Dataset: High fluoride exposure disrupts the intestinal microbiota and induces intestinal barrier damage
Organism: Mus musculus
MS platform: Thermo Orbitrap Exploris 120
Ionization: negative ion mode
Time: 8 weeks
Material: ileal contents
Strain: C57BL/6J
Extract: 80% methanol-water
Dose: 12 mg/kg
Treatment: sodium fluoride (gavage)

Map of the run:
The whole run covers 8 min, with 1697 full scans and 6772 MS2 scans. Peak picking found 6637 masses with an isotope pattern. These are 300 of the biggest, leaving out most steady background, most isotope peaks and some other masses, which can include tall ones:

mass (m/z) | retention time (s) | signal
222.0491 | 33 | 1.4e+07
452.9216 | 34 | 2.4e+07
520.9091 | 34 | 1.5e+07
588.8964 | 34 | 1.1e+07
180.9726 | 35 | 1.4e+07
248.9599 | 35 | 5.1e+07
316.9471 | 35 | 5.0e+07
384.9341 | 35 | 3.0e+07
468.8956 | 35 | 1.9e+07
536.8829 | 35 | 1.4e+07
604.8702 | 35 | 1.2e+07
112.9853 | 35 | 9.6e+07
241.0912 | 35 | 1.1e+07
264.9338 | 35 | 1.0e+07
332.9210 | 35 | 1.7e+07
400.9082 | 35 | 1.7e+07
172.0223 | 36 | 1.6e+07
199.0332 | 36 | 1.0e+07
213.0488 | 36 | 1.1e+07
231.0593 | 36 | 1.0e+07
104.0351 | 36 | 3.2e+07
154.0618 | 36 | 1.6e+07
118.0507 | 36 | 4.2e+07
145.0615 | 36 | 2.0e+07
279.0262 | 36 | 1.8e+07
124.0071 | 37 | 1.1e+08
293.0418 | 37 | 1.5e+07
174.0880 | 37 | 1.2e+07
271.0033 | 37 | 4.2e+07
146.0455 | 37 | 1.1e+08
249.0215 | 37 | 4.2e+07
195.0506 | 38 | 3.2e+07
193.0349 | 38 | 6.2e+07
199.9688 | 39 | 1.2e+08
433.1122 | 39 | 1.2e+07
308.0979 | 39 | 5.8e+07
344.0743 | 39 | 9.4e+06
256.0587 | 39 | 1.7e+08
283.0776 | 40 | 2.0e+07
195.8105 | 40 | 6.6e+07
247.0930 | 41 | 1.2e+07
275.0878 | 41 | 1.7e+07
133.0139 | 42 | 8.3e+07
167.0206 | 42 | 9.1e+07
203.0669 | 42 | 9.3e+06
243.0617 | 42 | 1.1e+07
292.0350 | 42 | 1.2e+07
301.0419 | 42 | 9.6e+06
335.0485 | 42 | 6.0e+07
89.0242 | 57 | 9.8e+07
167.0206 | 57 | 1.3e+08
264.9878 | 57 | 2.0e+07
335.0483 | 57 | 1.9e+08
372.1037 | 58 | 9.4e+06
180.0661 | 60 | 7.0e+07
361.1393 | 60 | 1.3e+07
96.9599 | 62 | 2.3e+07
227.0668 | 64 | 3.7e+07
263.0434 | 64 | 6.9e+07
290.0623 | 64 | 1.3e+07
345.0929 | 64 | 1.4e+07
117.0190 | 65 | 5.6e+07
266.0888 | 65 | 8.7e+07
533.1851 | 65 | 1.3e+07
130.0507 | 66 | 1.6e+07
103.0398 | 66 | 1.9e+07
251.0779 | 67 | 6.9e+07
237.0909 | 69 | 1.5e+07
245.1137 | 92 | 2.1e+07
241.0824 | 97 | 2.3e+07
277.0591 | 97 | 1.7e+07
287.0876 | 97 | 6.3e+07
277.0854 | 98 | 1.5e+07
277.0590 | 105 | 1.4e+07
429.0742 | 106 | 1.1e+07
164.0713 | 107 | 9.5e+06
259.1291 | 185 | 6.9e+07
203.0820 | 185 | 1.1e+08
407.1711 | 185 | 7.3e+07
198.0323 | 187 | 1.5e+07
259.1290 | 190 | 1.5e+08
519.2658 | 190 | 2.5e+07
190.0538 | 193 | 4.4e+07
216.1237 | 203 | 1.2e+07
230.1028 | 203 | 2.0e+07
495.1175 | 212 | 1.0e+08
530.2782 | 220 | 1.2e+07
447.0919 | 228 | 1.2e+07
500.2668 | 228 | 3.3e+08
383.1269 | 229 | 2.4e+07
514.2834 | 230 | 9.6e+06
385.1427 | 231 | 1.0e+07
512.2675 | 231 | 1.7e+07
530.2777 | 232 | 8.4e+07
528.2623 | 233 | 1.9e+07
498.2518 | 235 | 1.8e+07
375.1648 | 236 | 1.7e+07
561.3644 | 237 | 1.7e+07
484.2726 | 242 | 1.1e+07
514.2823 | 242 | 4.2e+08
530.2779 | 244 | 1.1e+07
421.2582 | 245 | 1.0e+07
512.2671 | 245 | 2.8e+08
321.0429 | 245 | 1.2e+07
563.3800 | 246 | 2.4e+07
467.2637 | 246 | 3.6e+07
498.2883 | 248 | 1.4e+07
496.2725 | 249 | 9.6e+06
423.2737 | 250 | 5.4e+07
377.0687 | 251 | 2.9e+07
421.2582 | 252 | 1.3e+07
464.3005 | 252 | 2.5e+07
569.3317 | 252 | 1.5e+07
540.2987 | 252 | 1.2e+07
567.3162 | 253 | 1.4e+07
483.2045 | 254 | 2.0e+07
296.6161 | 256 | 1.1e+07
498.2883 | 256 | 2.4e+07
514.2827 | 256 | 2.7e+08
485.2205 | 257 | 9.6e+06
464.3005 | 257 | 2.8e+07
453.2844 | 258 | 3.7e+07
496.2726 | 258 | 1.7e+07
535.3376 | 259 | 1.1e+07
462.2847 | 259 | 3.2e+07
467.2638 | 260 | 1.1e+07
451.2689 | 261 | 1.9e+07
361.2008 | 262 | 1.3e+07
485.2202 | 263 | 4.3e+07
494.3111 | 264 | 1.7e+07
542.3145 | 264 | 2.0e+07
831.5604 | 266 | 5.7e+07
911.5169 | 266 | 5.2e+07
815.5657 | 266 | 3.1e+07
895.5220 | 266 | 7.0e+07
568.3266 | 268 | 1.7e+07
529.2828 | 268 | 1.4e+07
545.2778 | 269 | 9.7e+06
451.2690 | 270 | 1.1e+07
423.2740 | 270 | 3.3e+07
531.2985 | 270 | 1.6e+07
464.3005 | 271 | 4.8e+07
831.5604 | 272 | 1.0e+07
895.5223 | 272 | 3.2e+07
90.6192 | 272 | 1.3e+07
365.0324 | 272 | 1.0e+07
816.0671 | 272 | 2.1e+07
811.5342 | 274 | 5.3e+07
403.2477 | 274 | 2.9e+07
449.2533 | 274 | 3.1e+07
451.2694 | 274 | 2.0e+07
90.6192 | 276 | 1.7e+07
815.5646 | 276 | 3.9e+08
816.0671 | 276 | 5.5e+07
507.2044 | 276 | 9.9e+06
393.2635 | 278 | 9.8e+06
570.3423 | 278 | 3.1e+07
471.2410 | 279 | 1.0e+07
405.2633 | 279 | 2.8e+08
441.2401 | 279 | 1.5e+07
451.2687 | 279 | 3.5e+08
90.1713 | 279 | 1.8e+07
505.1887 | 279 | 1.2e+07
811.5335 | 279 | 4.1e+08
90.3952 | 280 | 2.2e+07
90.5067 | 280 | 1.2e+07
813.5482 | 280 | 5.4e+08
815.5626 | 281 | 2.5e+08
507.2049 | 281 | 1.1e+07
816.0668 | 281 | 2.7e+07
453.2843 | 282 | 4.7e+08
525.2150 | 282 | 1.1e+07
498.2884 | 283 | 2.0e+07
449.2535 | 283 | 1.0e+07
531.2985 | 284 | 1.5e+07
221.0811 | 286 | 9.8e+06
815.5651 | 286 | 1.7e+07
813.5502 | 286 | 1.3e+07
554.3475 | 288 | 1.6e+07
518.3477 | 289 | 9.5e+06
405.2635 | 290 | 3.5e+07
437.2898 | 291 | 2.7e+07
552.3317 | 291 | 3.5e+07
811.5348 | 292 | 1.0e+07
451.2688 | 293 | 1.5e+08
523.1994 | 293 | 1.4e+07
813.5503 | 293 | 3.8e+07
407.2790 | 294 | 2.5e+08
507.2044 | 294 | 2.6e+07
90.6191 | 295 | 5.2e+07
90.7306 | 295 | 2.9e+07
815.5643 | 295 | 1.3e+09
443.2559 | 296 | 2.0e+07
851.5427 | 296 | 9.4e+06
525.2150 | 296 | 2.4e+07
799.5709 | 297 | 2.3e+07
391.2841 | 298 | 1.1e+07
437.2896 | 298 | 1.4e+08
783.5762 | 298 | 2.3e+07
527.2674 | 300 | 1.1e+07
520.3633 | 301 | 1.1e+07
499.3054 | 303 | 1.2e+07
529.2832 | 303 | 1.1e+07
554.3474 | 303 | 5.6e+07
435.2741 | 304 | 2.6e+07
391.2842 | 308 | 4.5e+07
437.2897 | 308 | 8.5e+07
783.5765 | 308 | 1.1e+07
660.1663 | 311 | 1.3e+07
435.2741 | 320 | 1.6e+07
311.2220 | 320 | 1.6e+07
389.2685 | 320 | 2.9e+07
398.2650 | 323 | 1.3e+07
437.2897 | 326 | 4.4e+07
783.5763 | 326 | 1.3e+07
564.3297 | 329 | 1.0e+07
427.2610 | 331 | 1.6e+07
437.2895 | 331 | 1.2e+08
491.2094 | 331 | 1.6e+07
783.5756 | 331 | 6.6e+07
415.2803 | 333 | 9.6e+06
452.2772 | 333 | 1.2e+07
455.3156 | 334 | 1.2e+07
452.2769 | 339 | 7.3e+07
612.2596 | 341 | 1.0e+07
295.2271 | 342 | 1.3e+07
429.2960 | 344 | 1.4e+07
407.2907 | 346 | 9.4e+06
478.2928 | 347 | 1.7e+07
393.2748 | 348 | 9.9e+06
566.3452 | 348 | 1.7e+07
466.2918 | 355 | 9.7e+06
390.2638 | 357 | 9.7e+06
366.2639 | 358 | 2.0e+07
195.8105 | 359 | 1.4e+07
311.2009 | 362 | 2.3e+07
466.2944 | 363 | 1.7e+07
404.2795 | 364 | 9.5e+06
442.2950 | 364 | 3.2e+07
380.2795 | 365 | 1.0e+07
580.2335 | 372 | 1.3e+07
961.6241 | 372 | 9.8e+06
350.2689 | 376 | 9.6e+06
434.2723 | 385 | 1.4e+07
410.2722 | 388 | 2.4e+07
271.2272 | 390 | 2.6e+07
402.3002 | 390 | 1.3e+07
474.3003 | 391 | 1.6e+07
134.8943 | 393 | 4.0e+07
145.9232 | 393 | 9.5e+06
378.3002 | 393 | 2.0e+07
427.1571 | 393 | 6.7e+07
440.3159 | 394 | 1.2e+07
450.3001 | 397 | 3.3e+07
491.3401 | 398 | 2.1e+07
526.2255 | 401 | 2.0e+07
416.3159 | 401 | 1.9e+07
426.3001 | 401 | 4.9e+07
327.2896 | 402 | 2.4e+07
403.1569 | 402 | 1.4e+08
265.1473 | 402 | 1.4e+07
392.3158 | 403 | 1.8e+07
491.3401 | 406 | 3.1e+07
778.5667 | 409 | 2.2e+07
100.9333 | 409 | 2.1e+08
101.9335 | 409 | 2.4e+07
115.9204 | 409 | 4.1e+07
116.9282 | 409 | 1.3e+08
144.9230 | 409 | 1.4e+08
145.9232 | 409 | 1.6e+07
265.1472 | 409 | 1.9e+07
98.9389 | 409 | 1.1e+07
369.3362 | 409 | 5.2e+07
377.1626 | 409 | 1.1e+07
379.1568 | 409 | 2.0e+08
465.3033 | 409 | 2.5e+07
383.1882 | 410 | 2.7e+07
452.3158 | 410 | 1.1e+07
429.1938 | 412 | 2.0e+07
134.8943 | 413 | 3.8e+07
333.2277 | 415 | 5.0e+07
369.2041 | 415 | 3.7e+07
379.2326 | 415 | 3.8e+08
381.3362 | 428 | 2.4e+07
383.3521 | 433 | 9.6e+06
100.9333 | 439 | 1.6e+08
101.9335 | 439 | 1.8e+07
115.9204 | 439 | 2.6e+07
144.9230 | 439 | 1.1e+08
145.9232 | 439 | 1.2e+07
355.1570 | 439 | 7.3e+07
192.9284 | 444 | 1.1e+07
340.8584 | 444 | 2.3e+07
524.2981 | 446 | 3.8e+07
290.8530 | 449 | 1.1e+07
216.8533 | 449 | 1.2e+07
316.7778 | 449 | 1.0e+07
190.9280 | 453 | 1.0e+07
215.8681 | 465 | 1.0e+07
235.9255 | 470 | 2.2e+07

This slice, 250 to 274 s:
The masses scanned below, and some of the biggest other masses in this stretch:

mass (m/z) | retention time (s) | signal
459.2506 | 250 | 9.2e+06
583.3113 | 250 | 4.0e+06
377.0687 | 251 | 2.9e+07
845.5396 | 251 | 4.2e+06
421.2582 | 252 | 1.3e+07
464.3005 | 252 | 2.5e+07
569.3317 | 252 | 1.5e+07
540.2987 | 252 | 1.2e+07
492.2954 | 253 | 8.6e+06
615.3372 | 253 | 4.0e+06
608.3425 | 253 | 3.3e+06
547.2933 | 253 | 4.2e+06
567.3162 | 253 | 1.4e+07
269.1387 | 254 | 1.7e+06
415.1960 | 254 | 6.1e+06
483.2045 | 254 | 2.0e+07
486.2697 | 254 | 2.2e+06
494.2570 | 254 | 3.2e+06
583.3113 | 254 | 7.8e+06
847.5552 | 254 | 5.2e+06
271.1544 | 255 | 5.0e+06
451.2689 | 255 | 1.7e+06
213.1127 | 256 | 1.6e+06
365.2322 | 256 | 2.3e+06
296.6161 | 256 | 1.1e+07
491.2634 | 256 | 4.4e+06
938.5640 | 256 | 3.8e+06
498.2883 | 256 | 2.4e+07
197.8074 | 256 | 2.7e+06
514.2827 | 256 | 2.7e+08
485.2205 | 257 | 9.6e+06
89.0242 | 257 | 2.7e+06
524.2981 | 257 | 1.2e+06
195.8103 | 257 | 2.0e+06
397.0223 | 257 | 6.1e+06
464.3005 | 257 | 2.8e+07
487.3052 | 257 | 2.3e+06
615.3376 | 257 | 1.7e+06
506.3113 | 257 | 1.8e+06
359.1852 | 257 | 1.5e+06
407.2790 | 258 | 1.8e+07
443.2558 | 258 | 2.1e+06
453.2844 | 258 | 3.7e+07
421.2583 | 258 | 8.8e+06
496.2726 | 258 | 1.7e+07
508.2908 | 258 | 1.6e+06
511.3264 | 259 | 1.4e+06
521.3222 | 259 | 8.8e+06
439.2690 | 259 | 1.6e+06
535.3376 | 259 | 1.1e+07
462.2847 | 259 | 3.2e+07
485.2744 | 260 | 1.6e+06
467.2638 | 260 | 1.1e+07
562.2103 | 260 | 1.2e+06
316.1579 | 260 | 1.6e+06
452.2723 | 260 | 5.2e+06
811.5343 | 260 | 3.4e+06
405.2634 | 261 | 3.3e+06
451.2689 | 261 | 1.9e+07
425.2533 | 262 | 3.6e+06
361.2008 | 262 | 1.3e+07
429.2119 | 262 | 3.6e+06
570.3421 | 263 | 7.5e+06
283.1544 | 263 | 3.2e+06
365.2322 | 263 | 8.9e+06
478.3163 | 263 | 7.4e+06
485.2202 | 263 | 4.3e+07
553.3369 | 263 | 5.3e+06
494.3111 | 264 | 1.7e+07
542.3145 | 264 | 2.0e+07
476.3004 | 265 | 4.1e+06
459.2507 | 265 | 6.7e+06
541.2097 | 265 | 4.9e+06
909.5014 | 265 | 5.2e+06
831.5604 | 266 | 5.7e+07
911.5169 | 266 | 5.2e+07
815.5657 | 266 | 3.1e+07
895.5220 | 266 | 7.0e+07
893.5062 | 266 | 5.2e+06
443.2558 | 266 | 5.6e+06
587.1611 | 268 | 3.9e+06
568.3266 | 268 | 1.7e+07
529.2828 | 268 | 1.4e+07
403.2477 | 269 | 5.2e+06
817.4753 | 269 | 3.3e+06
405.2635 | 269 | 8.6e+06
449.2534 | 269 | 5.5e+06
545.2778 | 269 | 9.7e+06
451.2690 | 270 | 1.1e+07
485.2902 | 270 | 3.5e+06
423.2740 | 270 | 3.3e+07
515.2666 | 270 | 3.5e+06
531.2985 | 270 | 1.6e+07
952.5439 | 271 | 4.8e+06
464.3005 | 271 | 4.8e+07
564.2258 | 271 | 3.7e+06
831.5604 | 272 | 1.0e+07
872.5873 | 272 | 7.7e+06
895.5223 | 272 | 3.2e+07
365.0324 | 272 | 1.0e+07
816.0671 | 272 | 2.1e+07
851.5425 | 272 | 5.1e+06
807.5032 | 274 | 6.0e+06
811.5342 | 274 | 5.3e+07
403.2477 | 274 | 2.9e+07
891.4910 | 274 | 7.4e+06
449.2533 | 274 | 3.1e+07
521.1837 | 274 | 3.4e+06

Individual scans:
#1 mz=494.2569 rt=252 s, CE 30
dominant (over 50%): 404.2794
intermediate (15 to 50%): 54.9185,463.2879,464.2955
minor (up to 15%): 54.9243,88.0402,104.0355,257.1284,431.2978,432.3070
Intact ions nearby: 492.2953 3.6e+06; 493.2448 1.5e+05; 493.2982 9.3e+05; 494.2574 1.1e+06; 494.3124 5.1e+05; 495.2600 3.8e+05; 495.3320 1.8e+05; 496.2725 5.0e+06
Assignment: No annotation.

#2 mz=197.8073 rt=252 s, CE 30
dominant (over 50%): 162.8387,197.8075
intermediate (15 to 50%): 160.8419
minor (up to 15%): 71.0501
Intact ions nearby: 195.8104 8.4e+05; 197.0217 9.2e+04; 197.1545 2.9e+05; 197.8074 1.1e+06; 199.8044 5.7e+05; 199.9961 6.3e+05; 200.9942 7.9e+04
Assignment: Likely inorganic or metal-containing ion. A better scan would help confirm this. Confidence 0.78.

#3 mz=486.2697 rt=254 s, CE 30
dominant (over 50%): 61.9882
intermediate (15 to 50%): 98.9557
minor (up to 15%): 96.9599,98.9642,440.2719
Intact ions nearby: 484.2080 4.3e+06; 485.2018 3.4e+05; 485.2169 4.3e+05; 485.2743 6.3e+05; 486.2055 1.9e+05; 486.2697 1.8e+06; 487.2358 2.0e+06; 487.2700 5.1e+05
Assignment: Best ion formula, uncertain: C24H40NO9-. Another ion of the same compound would help confirm this. Confidence 0.52.

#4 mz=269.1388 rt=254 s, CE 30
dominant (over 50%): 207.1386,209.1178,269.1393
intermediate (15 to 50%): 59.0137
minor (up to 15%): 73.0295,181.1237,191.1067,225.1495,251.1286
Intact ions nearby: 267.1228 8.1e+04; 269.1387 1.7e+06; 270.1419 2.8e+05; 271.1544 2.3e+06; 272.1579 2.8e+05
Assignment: The ion is C14H21O5-. Confidence 1.00.
Annotated peaks:
59.0137 = C2H3O2-
73.0295 = C3H5O2- (C11H16O3 lost)
181.1237 = C11H17O2- (C3H4O3 lost)
191.1067 = C12H15O2- (C2H6O3 lost)
207.1386 = C13H19O2- (CH2O3 lost)
209.1178 = C12H17O3- (C2H4O2 lost)
225.1495 = C13H21O3- (CO2 lost)
251.1286 = C14H19O4- (H2O lost)
269.1393 = precursor

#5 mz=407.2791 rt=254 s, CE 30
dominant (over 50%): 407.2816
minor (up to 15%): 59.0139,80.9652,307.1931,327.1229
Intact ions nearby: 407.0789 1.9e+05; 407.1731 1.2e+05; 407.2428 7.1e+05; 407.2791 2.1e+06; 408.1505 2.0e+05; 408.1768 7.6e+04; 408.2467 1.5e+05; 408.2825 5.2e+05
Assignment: Best ion formula, uncertain: C24H39O5-. May be an in-source fragment.

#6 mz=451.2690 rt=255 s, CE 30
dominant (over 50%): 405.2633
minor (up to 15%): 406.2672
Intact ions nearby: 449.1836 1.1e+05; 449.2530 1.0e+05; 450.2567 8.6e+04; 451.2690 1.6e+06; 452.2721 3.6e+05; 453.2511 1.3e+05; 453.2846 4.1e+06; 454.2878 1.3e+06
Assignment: The ion is C25H39O7-. Confidence 0.99.
Annotated peaks:
405.2633 = C24H37O5- (CH2O2 lost)

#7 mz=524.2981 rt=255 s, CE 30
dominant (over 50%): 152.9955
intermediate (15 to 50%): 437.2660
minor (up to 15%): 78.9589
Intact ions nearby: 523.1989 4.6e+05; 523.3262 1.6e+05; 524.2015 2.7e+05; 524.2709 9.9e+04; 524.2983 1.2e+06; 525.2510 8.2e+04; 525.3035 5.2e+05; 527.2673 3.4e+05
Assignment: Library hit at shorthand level: LPS 18:0 | C24H48NO9P | [M-H]-. The spectrum gives chain length, not branching or attachment site.
Annotated peaks:
78.9589 = O3P-
152.9955 = C3H6O5P-
437.2660 = C21H42O7P- (C3H5NO2 lost)

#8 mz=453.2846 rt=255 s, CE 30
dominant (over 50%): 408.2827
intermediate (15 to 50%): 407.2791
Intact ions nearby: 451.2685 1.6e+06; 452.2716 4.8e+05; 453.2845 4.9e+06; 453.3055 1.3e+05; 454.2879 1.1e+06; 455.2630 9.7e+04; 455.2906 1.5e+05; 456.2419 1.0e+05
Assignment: Best ion formula, uncertain: C25H41O7-. Much of the strong signal is not assigned to this ion.

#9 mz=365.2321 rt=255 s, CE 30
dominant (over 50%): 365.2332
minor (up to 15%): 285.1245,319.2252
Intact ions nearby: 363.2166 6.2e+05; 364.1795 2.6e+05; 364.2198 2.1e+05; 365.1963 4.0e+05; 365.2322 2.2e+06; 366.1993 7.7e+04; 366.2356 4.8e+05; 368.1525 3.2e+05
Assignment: The ion is C21H33O5-. A better scan would help confirm this.

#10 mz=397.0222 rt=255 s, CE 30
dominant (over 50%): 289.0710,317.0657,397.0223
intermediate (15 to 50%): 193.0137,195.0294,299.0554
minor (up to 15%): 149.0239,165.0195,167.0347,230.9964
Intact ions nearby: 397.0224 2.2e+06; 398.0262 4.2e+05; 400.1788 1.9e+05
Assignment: Likely formula C16H14O10S ([M-H]-, ion C16H13O10S-). Confidence 1.00.
Annotated peaks:
149.0239 = C8H5O3-
165.0195 = C8H5O4-
167.0347 = C8H7O4-
193.0137 = C9H5O5-
195.0294 = C9H7O5-
230.9964 = C8H7O6S- (C8H6O4 lost)
289.0710 = C15H13O6- (CO4S lost)
299.0554 = C16H11O6- (H2O4S lost)
317.0657 = C16H13O7- (SO3 lost)
397.0223 = precursor

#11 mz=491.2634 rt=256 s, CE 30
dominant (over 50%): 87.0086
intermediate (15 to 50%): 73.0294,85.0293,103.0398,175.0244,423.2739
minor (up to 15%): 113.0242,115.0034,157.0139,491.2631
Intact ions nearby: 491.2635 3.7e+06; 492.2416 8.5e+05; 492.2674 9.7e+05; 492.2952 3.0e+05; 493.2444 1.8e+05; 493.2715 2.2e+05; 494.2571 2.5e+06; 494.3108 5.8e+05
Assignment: The ion is best explained as C27H39O8-.
Annotated peaks:
73.0294 = C3H5O2-
85.0293 = C4H5O2-
87.0086 = C3H3O3-
103.0398 = C4H7O3-
113.0242 = C5H5O3-
115.0034 = C4H3O4-
157.0139 = C6H5O5-
175.0244 = C6H7O6-
491.2631 = precursor

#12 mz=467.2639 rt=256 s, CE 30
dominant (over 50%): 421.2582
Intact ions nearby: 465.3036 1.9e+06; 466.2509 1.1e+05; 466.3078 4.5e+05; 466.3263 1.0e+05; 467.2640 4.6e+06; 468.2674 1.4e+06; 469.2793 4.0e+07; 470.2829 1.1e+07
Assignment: The ion is C25H39O8-. Confidence 1.00. Likely class: Steroids and steroid derivatives.
Annotated peaks:
421.2582 = C24H37O6- (CH2O2 lost)

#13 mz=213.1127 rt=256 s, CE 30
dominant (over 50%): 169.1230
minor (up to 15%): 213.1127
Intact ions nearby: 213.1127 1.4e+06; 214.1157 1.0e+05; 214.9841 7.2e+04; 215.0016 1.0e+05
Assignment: Likely formula C11H18O4 ([M-H]-, ion C11H17O4-). Confidence 0.99.
Annotated peaks:
169.1230 = C10H17O2- (CO2 lost)
213.1127 = precursor

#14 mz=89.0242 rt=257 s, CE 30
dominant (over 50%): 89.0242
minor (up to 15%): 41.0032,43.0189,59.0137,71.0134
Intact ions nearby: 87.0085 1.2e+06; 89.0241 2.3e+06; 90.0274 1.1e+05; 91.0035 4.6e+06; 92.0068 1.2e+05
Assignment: The ion is C3H5O3-. Confidence 1.00.
Annotated peaks:
41.0032 = C2HO- (CH4O2 lost)
43.0189 = C2H3O- (CH2O2 lost)
59.0137 = C2H3O2- (CH2O lost)
71.0134 = C3H3O2- (H2O lost)
89.0242 = precursor

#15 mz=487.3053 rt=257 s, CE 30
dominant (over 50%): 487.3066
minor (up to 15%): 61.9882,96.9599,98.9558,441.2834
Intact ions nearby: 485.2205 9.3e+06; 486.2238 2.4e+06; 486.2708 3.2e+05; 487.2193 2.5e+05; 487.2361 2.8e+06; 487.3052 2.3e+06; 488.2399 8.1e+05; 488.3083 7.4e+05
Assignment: The ion is C29H43O6-. Another ion of the same compound would help confirm this. The spectrum may be mixed.

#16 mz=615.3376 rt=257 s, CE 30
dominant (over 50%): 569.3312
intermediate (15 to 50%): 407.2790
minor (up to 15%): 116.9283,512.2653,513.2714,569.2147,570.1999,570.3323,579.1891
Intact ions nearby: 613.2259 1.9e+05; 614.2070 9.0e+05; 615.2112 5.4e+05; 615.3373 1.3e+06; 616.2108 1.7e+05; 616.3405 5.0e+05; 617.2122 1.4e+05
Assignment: The ion is C31H51O12-. Confidence 1.00.
Annotated peaks:
407.2790 = C24H39O5-
569.3312 = C30H49O10- (CH2O2 lost)

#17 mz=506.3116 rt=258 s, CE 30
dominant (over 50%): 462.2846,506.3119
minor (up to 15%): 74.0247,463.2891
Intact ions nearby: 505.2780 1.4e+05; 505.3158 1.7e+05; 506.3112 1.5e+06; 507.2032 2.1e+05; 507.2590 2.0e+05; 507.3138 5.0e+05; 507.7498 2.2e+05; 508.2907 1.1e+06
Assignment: Likely formula C28H45NO7 ([M-H]-, ion C28H44NO7-). Confidence 0.99. Likely class: Steroids and steroid derivatives.
Annotated peaks:
74.0247 = C2H4NO2-
462.2846 = C26H40NO6- (C2H4O lost)
506.3119 = precursor

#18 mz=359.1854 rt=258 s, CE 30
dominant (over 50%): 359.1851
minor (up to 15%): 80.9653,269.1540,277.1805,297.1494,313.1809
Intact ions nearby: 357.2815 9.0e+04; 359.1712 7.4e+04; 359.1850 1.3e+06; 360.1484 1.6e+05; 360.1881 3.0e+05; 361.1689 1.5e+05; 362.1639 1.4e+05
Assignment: The ion is C21H27O5-. Confidence 0.97.
Annotated peaks:
269.1540 = C18H21O2- (C3H6O3 lost)
277.1805 = C17H25O3- (C4H2O2 lost)
297.1494 = C19H21O3- (C2H6O2 lost)
313.1809 = C20H25O3- (CH2O2 lost)
359.1851 = precursor

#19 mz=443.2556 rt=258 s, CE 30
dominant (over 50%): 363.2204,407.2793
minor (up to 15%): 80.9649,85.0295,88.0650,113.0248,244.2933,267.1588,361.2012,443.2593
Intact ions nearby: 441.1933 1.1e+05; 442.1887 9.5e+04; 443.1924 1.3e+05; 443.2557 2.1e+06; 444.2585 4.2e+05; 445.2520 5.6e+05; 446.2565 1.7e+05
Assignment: cholic acid, CC(CCC(=O)O)C1CCC2C3C(O)CC4CC(O)CCC4(C)C3CC(O)C12C or a close isomer (C24H40O5, [M+Cl]-). Confidence 0.93.
Ranked candidates for C24H40O5 [M+Cl]-:
cholic acid, CC(CCC(=O)O)C1CCC2C3C(O)CC4CC(O)CCC4(C)C3CC(O)C12C (0.11)
other (0.89)
Annotated peaks:
85.0295 = C4H5O2-
113.0248 = C5H5O3-
267.1588 = C15H23O4- (C9H17ClO lost)
407.2793 = C24H39O5- (HCl lost)
443.2593 = precursor

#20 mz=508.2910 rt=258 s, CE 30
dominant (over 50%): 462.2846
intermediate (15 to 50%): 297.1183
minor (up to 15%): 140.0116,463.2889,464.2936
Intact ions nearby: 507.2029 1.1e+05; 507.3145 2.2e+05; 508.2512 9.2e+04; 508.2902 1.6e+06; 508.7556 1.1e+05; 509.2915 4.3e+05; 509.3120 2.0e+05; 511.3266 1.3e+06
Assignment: Best ion formula, uncertain: C27H42NO8-. Confidence 0.81. Likely class: Steroids and steroid derivatives. Another ion of the same compound would help confirm this.
Annotated peaks:
140.0116 = C6H4O4-•
462.2846 = C26H40NO6- (CH2O2 lost)

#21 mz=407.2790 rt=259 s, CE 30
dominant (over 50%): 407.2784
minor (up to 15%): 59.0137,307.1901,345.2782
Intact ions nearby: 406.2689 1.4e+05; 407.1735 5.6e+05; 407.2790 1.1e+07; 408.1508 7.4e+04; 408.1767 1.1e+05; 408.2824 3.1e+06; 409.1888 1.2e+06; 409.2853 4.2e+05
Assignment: The ion is C24H39O5-. May be an in-source fragment. Confidence 0.98.
Annotated peaks:
59.0137 = C2H3O2-
307.1901 = C18H27O4- (C6H12O lost)
345.2782 = C23H37O2- (CH2O3 lost)
407.2784 = precursor

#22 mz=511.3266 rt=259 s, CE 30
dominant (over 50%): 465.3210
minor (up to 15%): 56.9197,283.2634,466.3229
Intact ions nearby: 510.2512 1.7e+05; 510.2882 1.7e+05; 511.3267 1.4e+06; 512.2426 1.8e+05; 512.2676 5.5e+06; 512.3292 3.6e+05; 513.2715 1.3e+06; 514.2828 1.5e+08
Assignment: Best ion formula, uncertain: C28H47O8-. Confidence 0.89.
Annotated peaks:
283.2634 = C18H35O2-
465.3210 = C27H45O6- (CH2O2 lost)

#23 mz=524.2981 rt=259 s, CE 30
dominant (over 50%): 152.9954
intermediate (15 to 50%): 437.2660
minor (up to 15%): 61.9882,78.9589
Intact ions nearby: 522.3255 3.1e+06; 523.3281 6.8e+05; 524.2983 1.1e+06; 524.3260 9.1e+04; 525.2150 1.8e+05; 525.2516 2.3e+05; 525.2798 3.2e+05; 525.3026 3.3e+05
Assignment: Lipid LPS 18:0 (C24H48NO9P, [M-H]-), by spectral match. (lysophosphatidylserine).
Annotated peaks:
78.9589 = O3P-
152.9954 = C3H6O5P-
437.2660 = C21H42O7P- (C3H5NO2 lost)

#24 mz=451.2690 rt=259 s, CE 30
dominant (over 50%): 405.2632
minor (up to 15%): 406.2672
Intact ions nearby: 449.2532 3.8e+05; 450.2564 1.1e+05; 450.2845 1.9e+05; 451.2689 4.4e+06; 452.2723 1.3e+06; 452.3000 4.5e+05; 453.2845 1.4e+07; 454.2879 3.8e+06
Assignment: The ion is C25H39O7-. Confidence 1.00. Likely class: Steroids and steroid derivatives.
Annotated peaks:
405.2632 = C24H37O5- (CH2O2 lost)

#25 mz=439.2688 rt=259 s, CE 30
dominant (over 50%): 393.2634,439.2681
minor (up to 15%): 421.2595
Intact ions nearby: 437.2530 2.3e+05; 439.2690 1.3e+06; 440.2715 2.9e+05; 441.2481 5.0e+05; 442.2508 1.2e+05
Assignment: Best ion formula, uncertain: C24H39O7-. Confidence 0.78. Likely class: Steroids and steroid derivatives.
Annotated peaks:
393.2634 = C23H37O5- (CH2O2 lost)
421.2595 = C24H37O6- (H2O lost)
439.2681 = precursor

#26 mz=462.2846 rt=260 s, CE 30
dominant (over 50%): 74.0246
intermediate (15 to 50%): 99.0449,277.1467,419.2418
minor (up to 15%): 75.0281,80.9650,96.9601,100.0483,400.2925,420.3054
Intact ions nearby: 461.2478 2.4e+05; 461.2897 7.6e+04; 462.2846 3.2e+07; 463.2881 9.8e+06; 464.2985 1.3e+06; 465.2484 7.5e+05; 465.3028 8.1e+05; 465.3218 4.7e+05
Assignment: Likely formula C26H41NO6 ([M-H]-, ion C26H40NO6-). Confidence 0.87.
Ranked candidates for C26H41NO6 [M-H]-:
7-oxo-glycodeoxycholate, CC(CCC(=O)NCC(=O)O)C1CCC2C3C(=O)CC4CC(O)CCC4(C)C3CC(O)C12C (0.38)
other (0.62)
Annotated peaks:
74.0246 = C2H4NO2-
99.0449 = C5H7O2-
419.2418 = C24H35O6- (C2H5N lost)

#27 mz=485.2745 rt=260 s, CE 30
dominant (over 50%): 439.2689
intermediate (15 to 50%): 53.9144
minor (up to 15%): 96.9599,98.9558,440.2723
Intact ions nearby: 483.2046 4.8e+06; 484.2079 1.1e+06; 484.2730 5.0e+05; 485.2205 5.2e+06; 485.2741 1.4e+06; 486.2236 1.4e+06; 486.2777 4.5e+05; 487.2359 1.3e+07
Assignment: The ion is C25H41O9-. Confidence 0.99.
Annotated peaks:
439.2689 = C24H39O7- (CH2O2 lost)

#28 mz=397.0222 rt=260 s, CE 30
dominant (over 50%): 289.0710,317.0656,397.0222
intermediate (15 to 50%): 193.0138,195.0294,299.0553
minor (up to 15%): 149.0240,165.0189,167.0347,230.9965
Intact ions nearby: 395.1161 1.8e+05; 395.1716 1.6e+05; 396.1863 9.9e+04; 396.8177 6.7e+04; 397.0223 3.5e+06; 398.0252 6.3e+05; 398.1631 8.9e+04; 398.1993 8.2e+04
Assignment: Likely formula C16H14O10S ([M-H]-, ion C16H13O10S-). Confidence 1.00.
Annotated peaks:
149.0240 = C8H5O3-
165.0189 = C8H5O4-
167.0347 = C8H7O4-
193.0138 = C9H5O5-
195.0294 = C9H7O5-
230.9965 = C8H7O6S- (C8H6O4 lost)
289.0710 = C15H13O6- (CO4S lost)
299.0553 = C16H11O6- (H2O4S lost)
317.0656 = C16H13O7- (SO3 lost)
397.0222 = precursor

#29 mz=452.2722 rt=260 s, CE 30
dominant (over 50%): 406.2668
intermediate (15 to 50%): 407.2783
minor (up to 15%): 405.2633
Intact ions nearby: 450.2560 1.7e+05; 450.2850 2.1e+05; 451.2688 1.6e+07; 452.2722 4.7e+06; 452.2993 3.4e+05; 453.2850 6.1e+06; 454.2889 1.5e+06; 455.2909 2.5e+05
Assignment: The ion is C25H39O7-. What was isolated is the M+1 isotope of that ion.

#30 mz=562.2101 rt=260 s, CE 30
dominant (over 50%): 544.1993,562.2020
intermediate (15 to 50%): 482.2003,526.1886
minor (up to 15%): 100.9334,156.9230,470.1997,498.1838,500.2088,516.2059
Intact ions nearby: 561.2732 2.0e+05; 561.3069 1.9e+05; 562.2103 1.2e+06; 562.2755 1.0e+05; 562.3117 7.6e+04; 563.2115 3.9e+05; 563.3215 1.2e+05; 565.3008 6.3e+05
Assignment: Neutral losses: H2O to 544.1993, 2 H2O to 526.1886, CH2O2 to 516.2059. Formula candidates: C31H33ClN3O5- 0.20.

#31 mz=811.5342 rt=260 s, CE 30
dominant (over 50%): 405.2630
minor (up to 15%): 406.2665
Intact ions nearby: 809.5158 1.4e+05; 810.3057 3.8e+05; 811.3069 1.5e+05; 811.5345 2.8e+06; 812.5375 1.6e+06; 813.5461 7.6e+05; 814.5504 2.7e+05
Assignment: Best ion formula, uncertain: C48H75O10-. Confidence 0.89. Likely class: Steroids and steroid derivatives.
Annotated peaks:
405.2630 = C24H37O5-

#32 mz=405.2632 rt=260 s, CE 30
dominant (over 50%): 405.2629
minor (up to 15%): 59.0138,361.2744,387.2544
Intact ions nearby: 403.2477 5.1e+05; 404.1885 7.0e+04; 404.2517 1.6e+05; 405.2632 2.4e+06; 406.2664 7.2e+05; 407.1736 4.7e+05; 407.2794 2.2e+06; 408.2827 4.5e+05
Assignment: Likely formula C24H38O5 ([M-H]-, ion C24H37O5-). Confidence 0.98.
Ranked candidates for C24H38O5 [M-H]-:
3-Dehydrocholic acid, CC(CCC(=O)O)C1CCC2C3C(O)CC4CC(=O)CCC4(C)C3CC(O)C12C (0.11)
C=CCCC=CC=CCCCCCCC1CCC(C2CCC(CC(=O)O)OO2)O1 (0.07)
CC12CCC(O)CC1CCC1C2CCC2(C)C(C(CCC(=O)O)C(=O)O)CCC12 (in silico) (0.05)
CC(CCC(=O)O)C1CCC2C3C(O)CC4CC(O)CCC4(C)C3C(=O)CC12C (0.03)
other (0.74)
Annotated peaks:
59.0138 = C2H3O2-
361.2744 = C23H37O3- (CO2 lost)
405.2629 = precursor

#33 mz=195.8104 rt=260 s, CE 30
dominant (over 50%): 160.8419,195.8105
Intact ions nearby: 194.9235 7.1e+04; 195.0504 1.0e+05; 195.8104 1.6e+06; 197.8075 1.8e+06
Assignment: Likely inorganic or metal-containing ion. A better scan would help confirm this. Confidence 0.78.

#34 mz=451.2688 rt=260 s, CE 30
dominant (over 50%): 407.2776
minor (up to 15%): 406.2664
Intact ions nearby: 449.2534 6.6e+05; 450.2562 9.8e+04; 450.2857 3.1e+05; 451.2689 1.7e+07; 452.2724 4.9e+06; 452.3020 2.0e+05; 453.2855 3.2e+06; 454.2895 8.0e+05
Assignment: Best ion formula, uncertain: C25H39O7-.

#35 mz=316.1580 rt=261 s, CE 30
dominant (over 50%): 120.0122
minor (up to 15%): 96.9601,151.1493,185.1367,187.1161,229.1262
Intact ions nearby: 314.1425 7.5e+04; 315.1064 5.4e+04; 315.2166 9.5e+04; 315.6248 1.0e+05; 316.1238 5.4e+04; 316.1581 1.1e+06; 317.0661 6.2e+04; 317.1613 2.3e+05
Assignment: Best ion formula, uncertain: C15H26NO4S-. Confidence 0.61.
Annotated peaks:
96.9601 = HO4S-
120.0122 = C3H6NO2S- (C12H20O2 lost)
151.1493 = C11H19- (C4H7NO4S lost)
185.1367 = C11H21S- (C4H5NO4 lost)
187.1161 = C10H19OS- (C5H7NO3 lost)
229.1262 = C12H21O2S- (C3H5NO2 lost)

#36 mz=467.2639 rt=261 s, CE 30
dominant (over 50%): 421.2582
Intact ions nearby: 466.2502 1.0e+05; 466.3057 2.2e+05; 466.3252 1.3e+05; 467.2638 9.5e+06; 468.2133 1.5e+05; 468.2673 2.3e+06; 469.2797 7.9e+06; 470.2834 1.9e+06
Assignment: The ion is C25H39O8-. Confidence 1.00. Likely class: Steroids and steroid derivatives.
Annotated peaks:
421.2582 = C24H37O6- (CH2O2 lost)

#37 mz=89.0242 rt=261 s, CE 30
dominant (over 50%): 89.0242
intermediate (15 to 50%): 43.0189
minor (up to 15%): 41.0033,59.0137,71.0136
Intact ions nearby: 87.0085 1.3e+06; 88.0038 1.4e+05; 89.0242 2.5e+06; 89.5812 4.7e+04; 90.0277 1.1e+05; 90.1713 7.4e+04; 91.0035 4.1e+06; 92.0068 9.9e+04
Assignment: The ion is C3H5O3-. Confidence 1.00.
Annotated peaks:
41.0033 = C2HO- (CH4O2 lost)
43.0189 = C2H3O- (CH2O2 lost)
59.0137 = C2H3O2- (CH2O lost)
71.0136 = C3H3O2- (H2O lost)
89.0242 = precursor

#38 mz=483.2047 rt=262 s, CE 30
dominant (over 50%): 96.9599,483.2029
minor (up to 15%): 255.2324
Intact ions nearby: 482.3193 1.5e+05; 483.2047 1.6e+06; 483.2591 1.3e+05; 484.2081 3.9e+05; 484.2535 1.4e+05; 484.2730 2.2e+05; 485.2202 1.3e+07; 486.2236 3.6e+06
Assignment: Best ion formula, uncertain: C24H35O8S-. Confidence 0.67.
Annotated peaks:
96.9599 = HO4S-
255.2324 = C16H31O2-
483.2029 = precursor

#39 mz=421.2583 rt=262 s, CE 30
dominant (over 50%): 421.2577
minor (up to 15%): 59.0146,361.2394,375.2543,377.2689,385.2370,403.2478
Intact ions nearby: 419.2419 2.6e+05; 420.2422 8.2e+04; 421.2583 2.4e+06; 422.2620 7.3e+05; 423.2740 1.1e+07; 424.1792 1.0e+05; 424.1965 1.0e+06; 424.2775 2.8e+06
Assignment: The ion is C24H37O6-. Confidence 0.99.
Annotated peaks:
59.0146 = C2H3O2-
375.2543 = C23H35O4- (CH2O2 lost)
377.2689 = C23H37O4- (CO2 lost)
385.2370 = C24H33O4- (2 H2O lost)
403.2478 = C24H35O5- (H2O lost)
421.2577 = precursor

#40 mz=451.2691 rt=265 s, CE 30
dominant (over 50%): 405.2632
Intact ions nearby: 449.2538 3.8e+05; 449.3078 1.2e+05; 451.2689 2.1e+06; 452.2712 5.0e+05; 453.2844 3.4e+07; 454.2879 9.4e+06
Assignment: The ion is C25H39O7-. Confidence 0.99.
Annotated peaks:
405.2632 = C24H37O5- (CH2O2 lost)

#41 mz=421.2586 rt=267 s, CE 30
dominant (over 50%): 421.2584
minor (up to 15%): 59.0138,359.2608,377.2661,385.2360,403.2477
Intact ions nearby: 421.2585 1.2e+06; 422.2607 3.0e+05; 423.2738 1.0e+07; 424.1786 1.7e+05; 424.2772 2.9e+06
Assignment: The ion is C24H37O6-. Confidence 0.99.
Annotated peaks:
59.0138 = C2H3O2-
403.2477 = C24H35O5- (H2O lost)
421.2584 = precursor

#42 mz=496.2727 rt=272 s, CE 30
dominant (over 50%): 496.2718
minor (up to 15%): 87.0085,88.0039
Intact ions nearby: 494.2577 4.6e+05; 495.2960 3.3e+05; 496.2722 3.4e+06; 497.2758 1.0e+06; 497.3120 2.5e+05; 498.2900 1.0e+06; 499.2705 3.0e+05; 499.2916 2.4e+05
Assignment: Best ion formula, uncertain: C26H42NO6S-. Another ion of the same compound would help confirm this. Confidence 0.69.
Annotated peaks:
87.0085 = C3H3O3-
88.0039 = C2H2NO3-
496.2718 = precursor

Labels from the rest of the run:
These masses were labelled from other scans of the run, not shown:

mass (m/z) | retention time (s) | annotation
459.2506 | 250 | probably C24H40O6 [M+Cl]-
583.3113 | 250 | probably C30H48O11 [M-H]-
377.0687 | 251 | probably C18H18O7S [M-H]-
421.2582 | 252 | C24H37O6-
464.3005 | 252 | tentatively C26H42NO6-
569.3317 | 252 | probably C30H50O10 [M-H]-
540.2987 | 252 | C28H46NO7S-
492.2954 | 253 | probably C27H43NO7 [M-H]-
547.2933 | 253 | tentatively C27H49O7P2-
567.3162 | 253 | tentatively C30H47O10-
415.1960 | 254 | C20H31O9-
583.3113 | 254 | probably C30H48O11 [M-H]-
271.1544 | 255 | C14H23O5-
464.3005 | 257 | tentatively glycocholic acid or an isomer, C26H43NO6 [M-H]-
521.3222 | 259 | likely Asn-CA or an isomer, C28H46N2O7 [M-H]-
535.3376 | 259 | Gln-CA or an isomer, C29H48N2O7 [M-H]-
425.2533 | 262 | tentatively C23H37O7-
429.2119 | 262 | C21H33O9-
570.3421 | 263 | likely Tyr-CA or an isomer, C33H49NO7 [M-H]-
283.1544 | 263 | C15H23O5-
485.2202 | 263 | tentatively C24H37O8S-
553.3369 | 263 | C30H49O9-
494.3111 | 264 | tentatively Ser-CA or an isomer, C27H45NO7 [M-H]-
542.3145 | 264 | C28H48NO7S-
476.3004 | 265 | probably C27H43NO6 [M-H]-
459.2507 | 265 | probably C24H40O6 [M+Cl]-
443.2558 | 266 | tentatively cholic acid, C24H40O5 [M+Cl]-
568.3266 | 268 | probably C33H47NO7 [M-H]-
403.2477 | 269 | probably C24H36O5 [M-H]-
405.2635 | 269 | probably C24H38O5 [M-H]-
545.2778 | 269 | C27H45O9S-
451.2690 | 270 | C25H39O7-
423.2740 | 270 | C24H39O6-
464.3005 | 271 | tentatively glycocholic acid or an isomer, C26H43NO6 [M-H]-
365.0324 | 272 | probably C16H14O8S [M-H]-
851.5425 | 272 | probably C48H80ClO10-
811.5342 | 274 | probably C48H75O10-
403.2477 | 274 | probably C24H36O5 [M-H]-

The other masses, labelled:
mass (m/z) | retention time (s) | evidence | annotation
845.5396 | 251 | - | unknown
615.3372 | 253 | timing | probably [M+HCOO]- of the molecule that gives 569.3317 (C30H50O10)
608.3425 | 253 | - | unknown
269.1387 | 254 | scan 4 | C14H21O5-
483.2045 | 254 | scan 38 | tentatively C24H35O8S-
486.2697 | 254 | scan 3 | tentatively C24H40NO9-
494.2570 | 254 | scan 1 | unknown
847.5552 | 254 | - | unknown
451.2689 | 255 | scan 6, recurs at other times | C25H39O7- (perhaps background, or a peak's tail)
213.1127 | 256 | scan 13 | probably C11H18O4 [M-H]-
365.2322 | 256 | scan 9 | probably C21H33O5-
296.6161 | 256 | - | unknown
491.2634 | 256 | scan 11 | C27H39O8-
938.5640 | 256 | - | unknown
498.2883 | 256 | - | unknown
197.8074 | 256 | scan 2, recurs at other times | probably an inorganic or metal-containing ion (perhaps background, or a peak's tail)
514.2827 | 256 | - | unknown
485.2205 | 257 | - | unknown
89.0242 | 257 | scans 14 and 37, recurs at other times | C3H5O3- (perhaps background, or a peak's tail)
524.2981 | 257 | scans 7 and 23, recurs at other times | putatively LPS 18:0, C24H48NO9P [M-H]- (perhaps background, or a peak's tail)
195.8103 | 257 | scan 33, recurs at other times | probably an inorganic or metal-containing ion (perhaps background, or a peak's tail)
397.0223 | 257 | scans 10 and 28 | probably C16H14O10S [M-H]-
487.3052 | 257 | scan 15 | probably C29H43O6- (the spectrum may be mixed)
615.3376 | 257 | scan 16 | C31H51O12-
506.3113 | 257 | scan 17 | probably C28H45NO7 [M-H]-
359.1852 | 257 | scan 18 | C21H27O5-
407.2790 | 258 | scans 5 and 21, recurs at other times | tentatively C24H39O5- (perhaps background, or a peak's tail)
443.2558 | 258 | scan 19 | cholic acid or an isomer, C24H40O5 [M+Cl]-
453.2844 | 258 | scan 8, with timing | probably [M+HCOO]- of the molecule that gives 443.2558 (cholic acid or an isomer)
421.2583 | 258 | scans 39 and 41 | C24H37O6-
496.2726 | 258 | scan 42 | tentatively C26H42NO6S-
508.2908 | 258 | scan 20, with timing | probably [M+HCOO]- of the molecule that gives 462.2847 (C26H41NO6)
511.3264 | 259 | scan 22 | tentatively C28H47O8-
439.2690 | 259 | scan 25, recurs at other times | tentatively C24H39O7- (perhaps background, or a peak's tail)
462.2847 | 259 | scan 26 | probably C26H41NO6 [M-H]-
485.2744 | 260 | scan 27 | C25H41O9-
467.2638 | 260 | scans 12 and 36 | C25H39O8-
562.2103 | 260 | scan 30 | unknown
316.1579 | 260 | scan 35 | tentatively C15H26NO4S-
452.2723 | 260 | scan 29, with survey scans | probably an isotope peak of 451.2689
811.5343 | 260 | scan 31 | tentatively C48H75O10-
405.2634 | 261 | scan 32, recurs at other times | probably C24H38O5 [M-H]- (perhaps background, or a peak's tail)
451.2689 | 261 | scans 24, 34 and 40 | C25H39O7-
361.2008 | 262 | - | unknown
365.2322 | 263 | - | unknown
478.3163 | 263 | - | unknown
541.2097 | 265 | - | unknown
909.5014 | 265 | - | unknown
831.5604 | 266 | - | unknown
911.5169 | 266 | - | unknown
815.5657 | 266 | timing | probably [2M-H]- of the molecule that gives 443.2558 (tentatively cholic acid)
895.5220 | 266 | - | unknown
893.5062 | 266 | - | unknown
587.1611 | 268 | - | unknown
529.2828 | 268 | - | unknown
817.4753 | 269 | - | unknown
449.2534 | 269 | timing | probably [M+HCOO]- of the molecule that gives 403.2477 (C24H36O5)
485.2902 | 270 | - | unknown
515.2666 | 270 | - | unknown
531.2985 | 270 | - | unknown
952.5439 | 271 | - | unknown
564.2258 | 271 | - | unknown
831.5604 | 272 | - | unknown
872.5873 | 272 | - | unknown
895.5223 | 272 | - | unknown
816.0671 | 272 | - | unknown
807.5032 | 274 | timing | probably [2M-H]- of the molecule that gives 403.2477 (C24H36O5)
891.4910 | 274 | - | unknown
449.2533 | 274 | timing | probably [M+HCOO]- of the molecule that gives 403.2477 (C24H36O5)
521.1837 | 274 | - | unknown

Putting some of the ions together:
- At 252 s, 2 masses probably come from one molecule, C30H50O10: 569.3317 [M-H]- and 615.3372 [M+HCOO]-.
- At 258 s, 2 masses probably come from one molecule, cholic acid or an isomer (C24H40O5): 443.2558 [M+Cl]- and 453.2844 [M+HCOO]-.
- At 259 s, 2 masses probably come from one molecule, C26H41NO6: 462.2847 [M-H]- and 508.2908 [M+HCOO]-.
- At 266 s, 2 masses probably come from one molecule, tentatively cholic acid (C24H40O5): 443.2558 [M+Cl]- and 815.5657 [2M-H]-.
- At 269 s, 2 masses probably come from one molecule, C24H36O5: 403.2477 [M-H]- and 449.2534 [M+HCOO]-.
- At 274 s, 3 masses probably come from one molecule, C24H36O5: 403.2477 [M-H]-, 449.2533 [M+HCOO]- and 807.5032 [2M-H]-.